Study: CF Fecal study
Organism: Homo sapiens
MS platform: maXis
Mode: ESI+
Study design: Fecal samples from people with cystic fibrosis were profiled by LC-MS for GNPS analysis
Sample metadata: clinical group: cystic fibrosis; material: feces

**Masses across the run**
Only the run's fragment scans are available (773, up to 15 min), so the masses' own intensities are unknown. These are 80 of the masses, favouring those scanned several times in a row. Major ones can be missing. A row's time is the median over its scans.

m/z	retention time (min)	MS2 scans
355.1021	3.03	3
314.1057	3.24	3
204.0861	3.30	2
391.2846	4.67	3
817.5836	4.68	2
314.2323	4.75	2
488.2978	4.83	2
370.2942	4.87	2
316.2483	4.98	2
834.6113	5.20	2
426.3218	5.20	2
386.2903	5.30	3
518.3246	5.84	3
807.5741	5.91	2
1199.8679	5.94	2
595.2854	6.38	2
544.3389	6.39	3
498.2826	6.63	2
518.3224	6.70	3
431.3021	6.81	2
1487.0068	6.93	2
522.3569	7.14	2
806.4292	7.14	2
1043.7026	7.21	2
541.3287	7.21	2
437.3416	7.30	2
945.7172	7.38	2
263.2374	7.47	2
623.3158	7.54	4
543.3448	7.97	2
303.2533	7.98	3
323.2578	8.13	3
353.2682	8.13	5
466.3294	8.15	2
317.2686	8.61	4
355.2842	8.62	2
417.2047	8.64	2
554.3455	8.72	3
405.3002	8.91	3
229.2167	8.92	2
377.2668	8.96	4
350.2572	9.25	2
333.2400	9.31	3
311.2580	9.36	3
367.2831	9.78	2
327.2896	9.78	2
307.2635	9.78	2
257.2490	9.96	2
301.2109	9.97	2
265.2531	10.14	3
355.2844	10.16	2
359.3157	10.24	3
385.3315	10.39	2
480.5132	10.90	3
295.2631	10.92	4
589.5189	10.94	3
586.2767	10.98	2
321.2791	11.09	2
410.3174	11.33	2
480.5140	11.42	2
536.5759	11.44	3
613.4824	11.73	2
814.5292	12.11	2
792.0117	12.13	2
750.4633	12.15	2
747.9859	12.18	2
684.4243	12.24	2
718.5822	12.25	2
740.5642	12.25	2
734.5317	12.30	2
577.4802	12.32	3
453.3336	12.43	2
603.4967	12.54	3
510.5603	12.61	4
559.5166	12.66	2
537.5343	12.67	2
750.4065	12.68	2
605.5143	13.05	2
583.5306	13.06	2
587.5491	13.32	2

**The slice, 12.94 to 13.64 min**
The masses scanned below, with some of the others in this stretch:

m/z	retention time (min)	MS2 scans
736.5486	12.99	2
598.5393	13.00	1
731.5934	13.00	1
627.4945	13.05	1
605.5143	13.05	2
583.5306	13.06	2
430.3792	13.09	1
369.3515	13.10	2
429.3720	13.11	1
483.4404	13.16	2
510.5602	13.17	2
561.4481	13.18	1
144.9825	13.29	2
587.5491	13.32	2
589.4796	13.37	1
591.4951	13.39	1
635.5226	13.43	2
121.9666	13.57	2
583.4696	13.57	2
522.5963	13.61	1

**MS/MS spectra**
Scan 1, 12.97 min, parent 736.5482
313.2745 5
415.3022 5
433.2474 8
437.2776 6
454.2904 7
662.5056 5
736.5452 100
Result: Ion formula probably C44H75NNaO6+. A better scan would help confirm this. (p = 0.76).
Chance of each structure for C44H75NO6 [M+Na]+:
- 13% CCCCCCCCC=CCCCCCCCC(=O)OC1CCC2(C)C(CCC3C2CC(O)C2(C)C(C(C)CCC(=O)NCC(=O)O)CCC32)C1 (in silico)
- 87% something else
Fragment ions:
- 736.5452 = C44H75NNaO6+ (precursor)
- 454.2904 = C26H41NNaO4+
- 437.2776 = C24H39NO6+•
- 433.2474 = C24H35NO6+•
- 415.3022 = C21H44NaO6+
- 313.2745 = C19H37O3+

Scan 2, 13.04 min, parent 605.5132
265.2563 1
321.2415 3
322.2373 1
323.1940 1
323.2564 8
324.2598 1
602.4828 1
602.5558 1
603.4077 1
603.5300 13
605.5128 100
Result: Ion formula C36H70NaO5+; adduct and structure open. Another ion of the same compound would help confirm this.

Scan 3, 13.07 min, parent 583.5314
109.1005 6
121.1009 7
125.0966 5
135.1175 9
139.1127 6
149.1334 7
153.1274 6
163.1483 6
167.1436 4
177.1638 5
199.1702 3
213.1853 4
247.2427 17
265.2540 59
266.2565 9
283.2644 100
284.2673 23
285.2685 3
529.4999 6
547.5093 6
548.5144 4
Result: C36H71O5+; most likely C36H70O5 as [M+H]+. No structure assigned. (p = 0.97). Class: Fatty Acyls.
Chance of each structure for C36H70O5 [M+H]+:
- 13% 12-(12-hydroxyoctadecanoyloxy)octadecanoic acid, CCCCCCC(O)CCCCCCCCCCC(=O)OC(CCCCCC)CCCCCCCCCCC(=O)O
- 6% 12-(7-hydroxyoctadecanoyloxy)octadecanoic acid, CCCCCCCCCCCC(O)CCCCCC(=O)OC(CCCCCC)CCCCCCCCCCC(=O)O
- 81% something else
Fragment ions:
- 547.5093 = C36H67O3+
- 529.4999 = C36H65O2+
- 283.2644 = C18H35O2+
- 247.2427 = C18H31+
- 177.1638 = C13H21+
- 163.1483 = C12H19+
- 153.1274 = C10H17O+
- 135.1175 = C10H15+
- 125.0966 = C8H13O+
- 121.1009 = C9H13+
- 109.1005 = C8H13+

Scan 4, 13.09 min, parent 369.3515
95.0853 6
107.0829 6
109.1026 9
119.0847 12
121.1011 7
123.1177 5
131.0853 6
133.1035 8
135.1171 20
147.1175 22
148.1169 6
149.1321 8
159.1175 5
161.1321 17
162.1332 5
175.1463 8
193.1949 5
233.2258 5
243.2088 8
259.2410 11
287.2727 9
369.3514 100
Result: Ion formula C27H45+; adduct and structure open. (p = 0.99). Class: Steroids and steroid derivatives.
Fragment ions:
- 369.3514 = C27H45+ (precursor)
- 287.2727 = C21H35+
- 259.2410 = C19H31+
- 233.2258 = C17H29+
- 193.1949 = C14H25+
- 161.1321 = C12H17+
- 159.1175 = C12H15+
- 149.1321 = C11H17+
- 147.1175 = C11H15+
- 135.1171 = C10H15+
- 131.0853 = C10H11+
- 123.1177 = C9H15+
- 121.1011 = C9H13+
- 119.0847 = C9H11+
- 95.0853 = C7H11+

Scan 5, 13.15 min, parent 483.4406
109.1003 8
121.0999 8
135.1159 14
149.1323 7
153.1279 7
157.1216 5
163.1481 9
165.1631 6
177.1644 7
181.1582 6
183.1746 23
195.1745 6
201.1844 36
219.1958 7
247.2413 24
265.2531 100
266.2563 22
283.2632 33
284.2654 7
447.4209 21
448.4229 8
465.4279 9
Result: [M+H]+ of C30H58O4; a weak lead is 12-dodecanoyloxyoctadecanoic acid, CCCCCCCCCCCC(=O)OC(CCCCCC)CCCCCCCCCCC(=O)O or something close to it. (p = 0.52).
Chance of each structure for C30H58O4 [M+H]+:
- 10% FAHFA 30:0, CCCCCCCCCCCC(=O)OC(CCCCCCCCC)CCCCCCCC(=O)O
- 10% 12-dodecanoyloxyoctadecanoic acid, CCCCCCCCCCCC(=O)OC(CCCCCC)CCCCCCCCCCC(=O)O
- 4% 10-dodecanoyloxyoctadecanoic acid, CCCCCCCCCCCC(=O)OC(CCCCCCCC)CCCCCCCCC(=O)O
- 76% something else
Fragment ions:
- 465.4279 = C30H57O3+
- 447.4209 = C30H55O2+
- 283.2632 = C18H35O2+
- 265.2531 = C18H33O+
- 247.2413 = C18H31+
- 219.1958 = C12H27O3+
- 201.1844 = C12H25O2+
- 195.1745 = C13H23O+
- 183.1746 = C12H23O+
- 181.1582 = C12H21O+
- 177.1644 = C13H21+
- 165.1631 = C12H21+
- 163.1481 = C12H19+
- 157.1216 = C9H17O2+
- 153.1279 = C10H17O+
- 149.1323 = C11H17+
- 135.1159 = C10H15+
- 109.1003 = C8H13+

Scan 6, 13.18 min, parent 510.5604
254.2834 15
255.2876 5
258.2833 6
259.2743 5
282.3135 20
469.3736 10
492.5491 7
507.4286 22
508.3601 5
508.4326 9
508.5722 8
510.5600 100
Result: Ion formula probably C34H72NO+.

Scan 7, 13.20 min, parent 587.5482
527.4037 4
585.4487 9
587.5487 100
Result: Ion formula C36H72N2NaO2+; adduct and structure open. Another ion of the same compound would help confirm this.

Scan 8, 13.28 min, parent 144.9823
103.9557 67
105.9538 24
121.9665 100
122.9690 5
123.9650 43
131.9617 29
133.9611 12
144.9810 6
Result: Reads as inorganic or metal-containing ion. (p = 0.80)

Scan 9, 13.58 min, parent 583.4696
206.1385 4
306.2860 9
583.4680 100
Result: Ion formula probably C36H64NaO4+. A better scan would help confirm this.

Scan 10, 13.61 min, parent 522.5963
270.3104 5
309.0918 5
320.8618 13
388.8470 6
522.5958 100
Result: Ion formula probably C36H76N+.

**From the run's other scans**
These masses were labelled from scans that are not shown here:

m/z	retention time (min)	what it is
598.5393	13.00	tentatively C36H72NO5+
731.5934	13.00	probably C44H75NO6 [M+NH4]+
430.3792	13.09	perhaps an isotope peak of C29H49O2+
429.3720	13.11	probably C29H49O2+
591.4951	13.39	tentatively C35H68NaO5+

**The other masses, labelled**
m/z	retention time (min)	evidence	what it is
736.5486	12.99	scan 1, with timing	probably [M+Na]+ of the molecule that gives 731.5934 (C44H75NO6)
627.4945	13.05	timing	probably [M+2Na-H]+ of the molecule that gives 583.5306 (C36H70O5)
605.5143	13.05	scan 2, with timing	probably [M+Na]+ of the molecule that gives 583.5306 (C36H70O5)
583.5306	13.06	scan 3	probably C36H70O5 [M+H]+
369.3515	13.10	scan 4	C27H45+
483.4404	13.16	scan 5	tentatively 12-dodecanoyloxyoctadecanoic acid or an isomer, C30H58O4 [M+H]+
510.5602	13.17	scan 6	tentatively C34H72NO+
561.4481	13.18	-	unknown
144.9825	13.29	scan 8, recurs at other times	probably an inorganic or metal-containing ion (perhaps background, or a peak's tail)
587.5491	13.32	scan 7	probably C36H72N2NaO2+
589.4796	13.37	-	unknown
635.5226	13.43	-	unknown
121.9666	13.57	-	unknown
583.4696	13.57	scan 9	tentatively C36H64NaO4+
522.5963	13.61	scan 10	tentatively C36H76N+

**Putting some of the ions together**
- At 13.00 min, 2 masses probably come from one molecule, C44H75NO6: 731.5934 [M+NH4]+ and 736.5486 [M+Na]+.
- At 13.06 min, 3 masses probably come from one molecule, C36H70O5: 583.5306 [M+H]+, 605.5143 [M+Na]+ and 627.4945 [M+2Na-H]+.